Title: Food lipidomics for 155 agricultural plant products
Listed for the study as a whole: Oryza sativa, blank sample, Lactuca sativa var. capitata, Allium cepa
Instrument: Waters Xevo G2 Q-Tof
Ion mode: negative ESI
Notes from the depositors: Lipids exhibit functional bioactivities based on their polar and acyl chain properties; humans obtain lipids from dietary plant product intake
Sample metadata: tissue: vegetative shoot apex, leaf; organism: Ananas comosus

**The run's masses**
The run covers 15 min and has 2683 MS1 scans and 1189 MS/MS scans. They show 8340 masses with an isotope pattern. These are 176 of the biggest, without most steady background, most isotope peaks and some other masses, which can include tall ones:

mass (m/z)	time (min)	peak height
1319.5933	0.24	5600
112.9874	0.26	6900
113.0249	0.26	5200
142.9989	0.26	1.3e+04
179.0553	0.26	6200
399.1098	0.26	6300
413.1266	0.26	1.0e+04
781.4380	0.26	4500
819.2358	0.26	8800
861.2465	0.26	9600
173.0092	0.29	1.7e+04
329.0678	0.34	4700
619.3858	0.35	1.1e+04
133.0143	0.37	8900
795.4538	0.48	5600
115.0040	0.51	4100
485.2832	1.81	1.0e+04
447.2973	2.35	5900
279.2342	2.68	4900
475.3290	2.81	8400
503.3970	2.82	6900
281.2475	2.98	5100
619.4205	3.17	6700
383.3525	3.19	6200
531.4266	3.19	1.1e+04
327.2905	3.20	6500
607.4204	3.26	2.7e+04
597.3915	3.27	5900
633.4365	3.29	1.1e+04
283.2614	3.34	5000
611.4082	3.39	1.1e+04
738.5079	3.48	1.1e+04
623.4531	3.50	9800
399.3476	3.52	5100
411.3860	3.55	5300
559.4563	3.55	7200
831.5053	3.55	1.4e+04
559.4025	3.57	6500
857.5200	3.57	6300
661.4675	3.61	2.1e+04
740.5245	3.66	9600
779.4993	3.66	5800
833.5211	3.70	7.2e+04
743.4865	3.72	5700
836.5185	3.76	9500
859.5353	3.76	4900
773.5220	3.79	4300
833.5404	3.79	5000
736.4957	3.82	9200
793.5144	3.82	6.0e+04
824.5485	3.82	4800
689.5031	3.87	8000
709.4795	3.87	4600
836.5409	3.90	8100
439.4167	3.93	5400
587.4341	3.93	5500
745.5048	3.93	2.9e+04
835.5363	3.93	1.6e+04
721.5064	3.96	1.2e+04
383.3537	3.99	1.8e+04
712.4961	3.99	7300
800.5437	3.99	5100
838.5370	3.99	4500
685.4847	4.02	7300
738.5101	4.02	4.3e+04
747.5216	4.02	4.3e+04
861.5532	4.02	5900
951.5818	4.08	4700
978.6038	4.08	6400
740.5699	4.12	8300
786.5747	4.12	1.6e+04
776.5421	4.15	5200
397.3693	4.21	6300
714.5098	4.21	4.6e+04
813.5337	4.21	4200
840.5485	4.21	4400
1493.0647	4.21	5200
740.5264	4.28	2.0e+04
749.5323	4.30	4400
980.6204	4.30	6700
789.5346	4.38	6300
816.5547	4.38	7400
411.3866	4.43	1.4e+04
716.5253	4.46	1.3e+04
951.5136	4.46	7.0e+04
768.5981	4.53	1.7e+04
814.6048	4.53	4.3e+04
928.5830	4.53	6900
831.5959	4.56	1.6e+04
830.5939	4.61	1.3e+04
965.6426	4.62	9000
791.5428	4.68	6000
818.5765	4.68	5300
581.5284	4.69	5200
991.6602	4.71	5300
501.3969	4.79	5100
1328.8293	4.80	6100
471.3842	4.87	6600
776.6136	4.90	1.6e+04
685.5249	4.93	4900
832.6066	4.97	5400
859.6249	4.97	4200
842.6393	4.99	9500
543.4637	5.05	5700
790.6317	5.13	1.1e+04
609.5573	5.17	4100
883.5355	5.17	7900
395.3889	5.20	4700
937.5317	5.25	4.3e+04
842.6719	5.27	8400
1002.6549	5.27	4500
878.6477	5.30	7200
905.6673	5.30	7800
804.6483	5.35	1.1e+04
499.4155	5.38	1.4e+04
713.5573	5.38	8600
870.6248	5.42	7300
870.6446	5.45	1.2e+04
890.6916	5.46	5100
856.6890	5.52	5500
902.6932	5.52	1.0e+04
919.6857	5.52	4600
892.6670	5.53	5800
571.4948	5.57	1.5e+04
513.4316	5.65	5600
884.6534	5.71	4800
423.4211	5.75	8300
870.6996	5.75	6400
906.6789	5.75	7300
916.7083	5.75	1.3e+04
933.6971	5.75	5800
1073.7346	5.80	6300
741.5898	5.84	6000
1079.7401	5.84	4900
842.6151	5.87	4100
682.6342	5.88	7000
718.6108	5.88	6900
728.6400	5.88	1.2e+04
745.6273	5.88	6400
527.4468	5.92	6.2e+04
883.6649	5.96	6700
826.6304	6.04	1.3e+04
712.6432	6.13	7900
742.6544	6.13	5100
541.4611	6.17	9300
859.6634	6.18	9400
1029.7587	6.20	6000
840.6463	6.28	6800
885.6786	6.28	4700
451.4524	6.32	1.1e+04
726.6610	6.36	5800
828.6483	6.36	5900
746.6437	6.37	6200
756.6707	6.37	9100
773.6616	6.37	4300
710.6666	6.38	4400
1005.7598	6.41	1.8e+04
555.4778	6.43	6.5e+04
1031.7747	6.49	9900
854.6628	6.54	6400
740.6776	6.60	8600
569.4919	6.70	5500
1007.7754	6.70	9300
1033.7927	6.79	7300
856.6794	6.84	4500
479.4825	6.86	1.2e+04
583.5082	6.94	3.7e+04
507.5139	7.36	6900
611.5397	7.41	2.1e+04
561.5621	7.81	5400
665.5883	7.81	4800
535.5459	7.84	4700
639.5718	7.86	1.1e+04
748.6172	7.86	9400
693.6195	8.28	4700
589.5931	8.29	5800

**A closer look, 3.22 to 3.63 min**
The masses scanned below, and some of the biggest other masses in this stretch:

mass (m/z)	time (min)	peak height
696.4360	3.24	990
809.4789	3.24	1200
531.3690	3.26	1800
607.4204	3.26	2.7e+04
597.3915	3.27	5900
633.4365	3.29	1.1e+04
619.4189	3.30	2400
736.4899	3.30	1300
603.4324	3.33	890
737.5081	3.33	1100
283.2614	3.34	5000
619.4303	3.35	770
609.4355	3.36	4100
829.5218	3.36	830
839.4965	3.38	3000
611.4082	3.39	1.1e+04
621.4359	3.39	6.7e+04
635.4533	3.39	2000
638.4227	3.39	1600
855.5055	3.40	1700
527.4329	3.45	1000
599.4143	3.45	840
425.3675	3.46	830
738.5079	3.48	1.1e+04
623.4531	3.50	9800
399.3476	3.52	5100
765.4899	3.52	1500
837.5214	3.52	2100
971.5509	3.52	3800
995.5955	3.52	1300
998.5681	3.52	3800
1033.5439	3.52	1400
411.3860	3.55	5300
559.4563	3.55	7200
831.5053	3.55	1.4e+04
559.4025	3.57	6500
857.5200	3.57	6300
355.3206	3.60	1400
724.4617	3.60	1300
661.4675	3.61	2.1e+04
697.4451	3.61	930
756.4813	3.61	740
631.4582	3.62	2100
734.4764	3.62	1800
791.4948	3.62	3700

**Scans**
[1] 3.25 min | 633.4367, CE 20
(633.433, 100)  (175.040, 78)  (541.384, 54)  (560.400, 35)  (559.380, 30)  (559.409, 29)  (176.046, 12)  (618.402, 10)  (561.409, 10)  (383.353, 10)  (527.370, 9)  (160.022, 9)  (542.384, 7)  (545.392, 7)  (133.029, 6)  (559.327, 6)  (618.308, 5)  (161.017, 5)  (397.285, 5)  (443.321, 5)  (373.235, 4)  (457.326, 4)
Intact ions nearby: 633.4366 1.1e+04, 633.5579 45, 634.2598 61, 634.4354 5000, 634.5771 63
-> Tentative composition C37H61O8-. This scan alone may not settle the call.

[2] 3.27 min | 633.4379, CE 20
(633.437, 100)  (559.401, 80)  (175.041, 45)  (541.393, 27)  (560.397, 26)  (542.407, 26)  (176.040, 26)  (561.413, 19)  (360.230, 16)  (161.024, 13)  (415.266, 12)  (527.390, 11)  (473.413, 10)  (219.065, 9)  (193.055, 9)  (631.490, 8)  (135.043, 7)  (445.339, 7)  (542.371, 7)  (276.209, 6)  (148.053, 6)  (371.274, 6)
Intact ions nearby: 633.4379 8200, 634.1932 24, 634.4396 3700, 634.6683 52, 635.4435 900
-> Tentative composition C37H61O8-. This scan alone may not settle the call. (p = 0.74).
Peaks:
  161.024: C9H5O3-
  175.041: C10H7O3-
  219.065: C12H11O4-
  473.413: C35H53-
  541.393: C34H53O5- loss of C3H8O3
  559.401: C34H55O6- loss of C3H6O2
  561.413: C34H57O6- loss of C3H4O2
  633.437: precursor

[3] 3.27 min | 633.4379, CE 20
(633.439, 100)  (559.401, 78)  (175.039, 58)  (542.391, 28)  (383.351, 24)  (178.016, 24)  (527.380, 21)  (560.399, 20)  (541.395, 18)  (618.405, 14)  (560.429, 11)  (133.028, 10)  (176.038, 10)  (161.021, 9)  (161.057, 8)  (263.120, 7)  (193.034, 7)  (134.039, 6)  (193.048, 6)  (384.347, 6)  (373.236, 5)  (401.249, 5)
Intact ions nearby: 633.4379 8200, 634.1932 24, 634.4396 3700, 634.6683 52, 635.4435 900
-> Tentative composition C37H61O8-. This scan alone may not settle the call.

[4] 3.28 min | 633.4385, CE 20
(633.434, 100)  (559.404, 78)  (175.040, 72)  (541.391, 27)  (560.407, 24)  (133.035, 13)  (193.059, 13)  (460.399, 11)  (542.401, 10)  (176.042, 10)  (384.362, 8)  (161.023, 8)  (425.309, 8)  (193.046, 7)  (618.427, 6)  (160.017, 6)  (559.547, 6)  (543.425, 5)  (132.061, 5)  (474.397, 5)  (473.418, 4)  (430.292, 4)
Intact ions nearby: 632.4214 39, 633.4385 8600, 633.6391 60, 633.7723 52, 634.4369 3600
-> Tentative composition C37H61O8-. (p = 0.79).
Peaks:
  161.023: C9H5O3-
  175.040: C10H7O3-
  541.391: C34H53O5- loss of C3H8O3
  559.404: C34H55O6- loss of C3H6O2
  633.434: precursor

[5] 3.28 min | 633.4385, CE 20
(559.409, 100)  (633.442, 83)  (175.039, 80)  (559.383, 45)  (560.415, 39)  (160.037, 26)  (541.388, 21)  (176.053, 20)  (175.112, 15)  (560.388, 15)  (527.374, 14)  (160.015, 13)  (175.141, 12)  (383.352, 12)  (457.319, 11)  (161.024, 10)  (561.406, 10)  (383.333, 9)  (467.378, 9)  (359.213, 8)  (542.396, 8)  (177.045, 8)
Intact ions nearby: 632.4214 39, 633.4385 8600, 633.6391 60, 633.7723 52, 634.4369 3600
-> C37H61O8-; most likely C37H62O8 as [M-H]-. No structure assigned.

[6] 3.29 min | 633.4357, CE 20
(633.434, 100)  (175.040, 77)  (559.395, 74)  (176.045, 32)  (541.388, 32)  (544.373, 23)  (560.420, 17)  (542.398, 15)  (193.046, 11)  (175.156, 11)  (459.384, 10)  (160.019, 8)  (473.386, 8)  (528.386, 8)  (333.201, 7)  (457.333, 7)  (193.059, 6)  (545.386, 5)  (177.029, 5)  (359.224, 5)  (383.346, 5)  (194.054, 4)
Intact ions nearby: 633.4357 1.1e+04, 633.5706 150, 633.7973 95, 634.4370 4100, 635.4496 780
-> Tentative composition C37H61O8-. This scan alone may not settle the call. (p = 0.74).
Peaks:
  175.040: C10H7O3-
  359.224: C22H31O4-
  457.333: C29H45O4-
  459.384: C30H51O3-
  473.386: C27H53O6-
  541.388: C34H53O5- loss of C3H8O3
  545.386: C33H53O6- loss of C4H8O2
  633.434: precursor

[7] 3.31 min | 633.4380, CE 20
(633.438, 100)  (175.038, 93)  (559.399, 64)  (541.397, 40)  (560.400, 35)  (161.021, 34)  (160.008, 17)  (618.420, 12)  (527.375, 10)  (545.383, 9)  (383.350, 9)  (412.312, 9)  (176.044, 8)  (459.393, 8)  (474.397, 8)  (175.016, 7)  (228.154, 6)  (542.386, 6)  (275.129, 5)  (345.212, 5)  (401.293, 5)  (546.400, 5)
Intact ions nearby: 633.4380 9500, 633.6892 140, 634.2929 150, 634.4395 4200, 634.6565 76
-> Tentative composition C37H61O8-. This scan alone may not settle the call. Much of the strong signal is not assigned to this ion.

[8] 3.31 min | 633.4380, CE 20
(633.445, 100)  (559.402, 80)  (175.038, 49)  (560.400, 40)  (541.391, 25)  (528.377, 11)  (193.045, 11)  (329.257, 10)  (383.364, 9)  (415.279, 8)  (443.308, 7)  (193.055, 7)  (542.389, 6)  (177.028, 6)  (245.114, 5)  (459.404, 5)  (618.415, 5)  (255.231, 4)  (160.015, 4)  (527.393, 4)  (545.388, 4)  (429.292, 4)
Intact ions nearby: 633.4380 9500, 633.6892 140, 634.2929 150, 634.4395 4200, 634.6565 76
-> Tentative composition C37H61O8-. This scan alone may not settle the call.

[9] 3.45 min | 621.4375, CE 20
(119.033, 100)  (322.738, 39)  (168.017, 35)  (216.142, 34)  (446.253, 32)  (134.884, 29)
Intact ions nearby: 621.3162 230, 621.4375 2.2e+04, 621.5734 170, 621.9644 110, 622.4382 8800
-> Ion formula C36H61O8-; adduct and structure open. This scan alone may not settle the call. Much of the strong signal is not assigned to this ion.

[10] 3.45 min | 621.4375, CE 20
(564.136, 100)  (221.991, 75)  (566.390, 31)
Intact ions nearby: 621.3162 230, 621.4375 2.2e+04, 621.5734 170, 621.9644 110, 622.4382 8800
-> Ion formula C36H61O8-; adduct and structure open. This scan alone may not settle the call. Much of the strong signal is not assigned to this ion.

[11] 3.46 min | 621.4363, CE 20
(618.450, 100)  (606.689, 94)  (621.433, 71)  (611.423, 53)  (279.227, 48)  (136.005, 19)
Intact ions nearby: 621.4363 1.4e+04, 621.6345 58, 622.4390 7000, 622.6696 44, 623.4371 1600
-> Ion formula C36H61O8-; adduct and structure open. This scan alone may not settle the call. Much of the strong signal is not assigned to this ion.

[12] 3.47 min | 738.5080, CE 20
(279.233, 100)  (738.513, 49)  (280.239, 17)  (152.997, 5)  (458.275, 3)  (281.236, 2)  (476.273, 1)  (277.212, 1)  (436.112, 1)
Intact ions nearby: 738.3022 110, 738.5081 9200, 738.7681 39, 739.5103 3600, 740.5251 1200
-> C41H73NO8P-; most likely C41H74NO8P as [M-H]-. No structure assigned. (p = 0.99). Likely class: Glycerophospholipids.
Peaks:
  152.997: C3H6O5P-
  279.233: C18H31O2-
  738.513: precursor

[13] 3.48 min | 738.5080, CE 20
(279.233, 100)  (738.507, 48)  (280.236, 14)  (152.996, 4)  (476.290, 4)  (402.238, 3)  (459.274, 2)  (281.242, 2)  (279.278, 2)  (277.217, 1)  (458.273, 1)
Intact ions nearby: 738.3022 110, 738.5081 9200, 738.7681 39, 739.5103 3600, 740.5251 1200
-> C41H73NO8P-; most likely C41H74NO8P as [M-H]-. No structure assigned. (p = 0.99).
Peaks:
  152.996: C3H6O5P-
  279.233: C18H31O2-
  738.507: precursor

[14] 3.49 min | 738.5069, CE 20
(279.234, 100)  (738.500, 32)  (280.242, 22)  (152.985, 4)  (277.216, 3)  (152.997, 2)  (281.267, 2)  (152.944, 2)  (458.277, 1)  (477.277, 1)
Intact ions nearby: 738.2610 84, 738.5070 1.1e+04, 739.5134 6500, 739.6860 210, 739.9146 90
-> C41H73NO8P-; most likely C41H74NO8P as [M-H]-. No structure assigned. (p = 0.99). Likely class: Glycerophospholipids.
Peaks:
  279.234: C18H31O2-

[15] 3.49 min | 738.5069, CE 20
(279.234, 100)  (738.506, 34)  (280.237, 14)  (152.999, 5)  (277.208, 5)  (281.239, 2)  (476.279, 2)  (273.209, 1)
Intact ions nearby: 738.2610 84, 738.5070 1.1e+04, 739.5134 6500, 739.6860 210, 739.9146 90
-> C41H73NO8P-; most likely C41H74NO8P as [M-H]-. No structure assigned. (p = 0.99). Likely class: Glycerophospholipids.
Peaks:
  279.234: C18H31O2-
  738.506: precursor

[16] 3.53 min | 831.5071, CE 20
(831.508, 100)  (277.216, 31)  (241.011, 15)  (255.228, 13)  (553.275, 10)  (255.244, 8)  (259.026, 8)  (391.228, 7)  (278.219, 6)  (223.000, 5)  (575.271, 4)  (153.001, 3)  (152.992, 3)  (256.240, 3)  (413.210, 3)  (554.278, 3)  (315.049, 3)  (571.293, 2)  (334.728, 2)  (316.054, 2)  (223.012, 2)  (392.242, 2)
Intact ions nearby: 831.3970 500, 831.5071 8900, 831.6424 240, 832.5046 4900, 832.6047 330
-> C43H76O13P-; most likely C43H77O13P as [M-H]-. No structure assigned. (p = 0.96).
Peaks:
  223.000: C6H8O7P-
  241.011: C6H10O8P-
  259.026: C13H7O6-
  277.216: C18H29O2-
  553.275: C25H46O11P-
  571.293: C25H48O12P-
  831.508: precursor

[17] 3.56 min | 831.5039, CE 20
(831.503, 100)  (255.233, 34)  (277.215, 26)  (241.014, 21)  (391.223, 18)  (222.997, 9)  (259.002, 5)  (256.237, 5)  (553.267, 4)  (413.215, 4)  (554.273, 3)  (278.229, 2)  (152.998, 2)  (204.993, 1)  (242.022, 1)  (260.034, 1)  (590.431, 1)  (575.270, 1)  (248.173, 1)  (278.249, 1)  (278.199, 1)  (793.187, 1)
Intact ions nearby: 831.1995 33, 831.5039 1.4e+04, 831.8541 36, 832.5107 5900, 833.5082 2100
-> PI 16:0_18:3, C43H77O13P, [M-H]-; phosphatidylinositol by its class-specific fragments.
Peaks:
  204.993: C6H6O6P-
  255.233: C16H31O2-
  413.215: C28H29O3-
  831.503: precursor

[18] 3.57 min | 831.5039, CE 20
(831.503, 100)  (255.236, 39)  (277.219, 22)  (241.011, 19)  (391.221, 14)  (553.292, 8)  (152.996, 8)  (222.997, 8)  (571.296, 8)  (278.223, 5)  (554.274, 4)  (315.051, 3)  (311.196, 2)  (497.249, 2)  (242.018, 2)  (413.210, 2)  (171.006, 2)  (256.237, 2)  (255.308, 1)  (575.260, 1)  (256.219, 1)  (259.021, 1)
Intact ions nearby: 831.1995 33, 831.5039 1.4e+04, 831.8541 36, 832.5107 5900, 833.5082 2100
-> Lipid: PI 16:0_18:3 (C43H77O13P, [M-H]-).
Peaks:
  152.996: C3H6O5P-
  171.006: C3H8O6P-
  241.011: C6H10O8P-
  277.219: C18H29O2-
  497.249: C22H42O10P-
  831.503: precursor

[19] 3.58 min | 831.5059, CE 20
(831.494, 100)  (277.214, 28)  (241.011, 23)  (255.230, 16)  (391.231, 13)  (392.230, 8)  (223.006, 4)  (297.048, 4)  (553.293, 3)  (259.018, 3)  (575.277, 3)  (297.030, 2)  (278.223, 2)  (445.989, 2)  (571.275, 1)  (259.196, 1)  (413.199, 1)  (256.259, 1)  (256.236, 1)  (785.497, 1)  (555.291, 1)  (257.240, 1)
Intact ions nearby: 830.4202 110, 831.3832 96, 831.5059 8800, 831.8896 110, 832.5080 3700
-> Ion formula C43H76O13P-; adduct and structure open. (p = 0.99). Likely class: Glycerophospholipids.
Peaks:
  241.011: C6H10O8P-
  553.293: C29H46O8P-
  785.497: C42H74O11P- loss of CH2O2

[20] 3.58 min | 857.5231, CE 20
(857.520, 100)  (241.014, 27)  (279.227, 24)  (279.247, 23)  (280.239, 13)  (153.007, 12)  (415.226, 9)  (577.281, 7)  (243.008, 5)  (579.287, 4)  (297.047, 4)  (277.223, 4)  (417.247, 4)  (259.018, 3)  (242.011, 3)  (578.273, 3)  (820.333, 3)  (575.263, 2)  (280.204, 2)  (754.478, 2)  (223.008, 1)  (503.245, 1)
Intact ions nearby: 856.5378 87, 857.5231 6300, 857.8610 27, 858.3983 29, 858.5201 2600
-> C45H78O13P-; most likely C45H79O13P as [M-H]-. No structure assigned. (p = 0.97).
Peaks:
  223.008: C6H7O9-
  575.263: C27H44O11P-
  577.281: C27H46O11P-
  857.520: precursor

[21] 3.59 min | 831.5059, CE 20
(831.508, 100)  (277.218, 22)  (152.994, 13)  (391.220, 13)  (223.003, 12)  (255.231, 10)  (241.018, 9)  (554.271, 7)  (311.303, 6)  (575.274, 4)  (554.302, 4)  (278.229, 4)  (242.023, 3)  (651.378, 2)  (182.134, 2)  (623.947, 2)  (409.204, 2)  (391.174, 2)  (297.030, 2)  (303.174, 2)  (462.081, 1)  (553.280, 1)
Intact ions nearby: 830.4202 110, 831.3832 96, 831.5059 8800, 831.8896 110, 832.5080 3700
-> C43H76O13P-; most likely C43H77O13P as [M-H]-. No structure assigned. (p = 1.00). Likely class: Glycerophospholipids.
Peaks:
  255.231: C16H31O2-
  277.218: C18H29O2-
  553.280: C25H46O11P-
  831.508: precursor

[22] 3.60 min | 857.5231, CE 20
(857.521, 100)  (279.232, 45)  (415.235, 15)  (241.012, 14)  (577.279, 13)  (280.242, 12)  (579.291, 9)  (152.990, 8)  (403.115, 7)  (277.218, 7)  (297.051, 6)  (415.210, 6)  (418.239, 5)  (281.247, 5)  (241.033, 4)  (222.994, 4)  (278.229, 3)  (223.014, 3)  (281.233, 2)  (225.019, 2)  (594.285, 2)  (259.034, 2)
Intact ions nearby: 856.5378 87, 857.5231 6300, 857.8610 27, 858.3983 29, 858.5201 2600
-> The fragments point to phosphatidylinositol: PI 18:2_18:2, C45H79O13P, [M-H]-.
Peaks:
  241.012: C6H10O8P-
  241.033: C10H9O7-
  277.218: C18H29O2-
  279.232: C18H31O2-
  297.051: C13H14O6P-
  415.235: C21H35O8-
  577.279: C27H46O11P-
  579.291: C27H48O11P-
  857.521: precursor

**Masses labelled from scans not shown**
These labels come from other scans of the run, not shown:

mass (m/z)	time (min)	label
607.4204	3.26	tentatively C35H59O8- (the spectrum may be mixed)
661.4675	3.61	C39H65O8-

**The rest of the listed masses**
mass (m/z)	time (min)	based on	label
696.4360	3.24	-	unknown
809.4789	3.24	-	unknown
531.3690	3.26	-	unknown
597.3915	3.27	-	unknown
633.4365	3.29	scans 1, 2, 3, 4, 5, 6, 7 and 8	probably C37H62O8 [M-H]-
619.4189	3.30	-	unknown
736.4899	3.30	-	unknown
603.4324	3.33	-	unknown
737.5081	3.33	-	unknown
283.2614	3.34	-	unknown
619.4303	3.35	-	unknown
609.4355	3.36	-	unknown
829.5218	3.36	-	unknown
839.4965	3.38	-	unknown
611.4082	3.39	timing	probably [M+Cl]- of the molecule that gives 621.4359 (C35H60O6)
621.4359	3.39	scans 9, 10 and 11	probably C36H61O8- (the spectrum may be mixed), which with 611.4082 and 638.4227 fits [M+HCOO]- of C35H60O6
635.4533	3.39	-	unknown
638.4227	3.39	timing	probably [M+NO3]- of the molecule that gives 621.4359 (C35H60O6)
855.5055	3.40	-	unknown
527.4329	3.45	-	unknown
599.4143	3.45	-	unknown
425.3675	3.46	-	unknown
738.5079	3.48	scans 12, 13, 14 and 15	probably C41H74NO8P [M-H]-
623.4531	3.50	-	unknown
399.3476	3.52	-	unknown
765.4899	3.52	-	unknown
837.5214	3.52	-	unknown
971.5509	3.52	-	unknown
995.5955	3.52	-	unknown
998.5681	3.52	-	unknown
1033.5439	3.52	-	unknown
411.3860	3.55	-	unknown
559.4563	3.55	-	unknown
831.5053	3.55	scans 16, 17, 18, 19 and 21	PI 16:0_18:3, C43H77O13P [M-H]-
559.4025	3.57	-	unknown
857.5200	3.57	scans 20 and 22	PI 18:2_18:2, C45H79O13P [M-H]-
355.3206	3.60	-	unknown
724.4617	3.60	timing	probably [M+NO3]- of the molecule that gives 661.4675 (C39H66O8)
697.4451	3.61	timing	probably [M+Cl]- of the molecule that gives 661.4675 (C39H66O8)
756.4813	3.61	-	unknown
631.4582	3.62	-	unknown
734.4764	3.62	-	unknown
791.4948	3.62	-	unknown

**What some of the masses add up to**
- At 3.39 min, 3 masses probably come from one molecule, C35H60O6: 621.4359 [M+HCOO]-, 611.4082 [M+Cl]- and 638.4227 [M+NO3]-.
- At 3.61 min, 3 masses probably come from one molecule, C39H66O8: 661.4675 [M-H]-, 697.4451 [M+Cl]- and 724.4617 [M+NO3]-.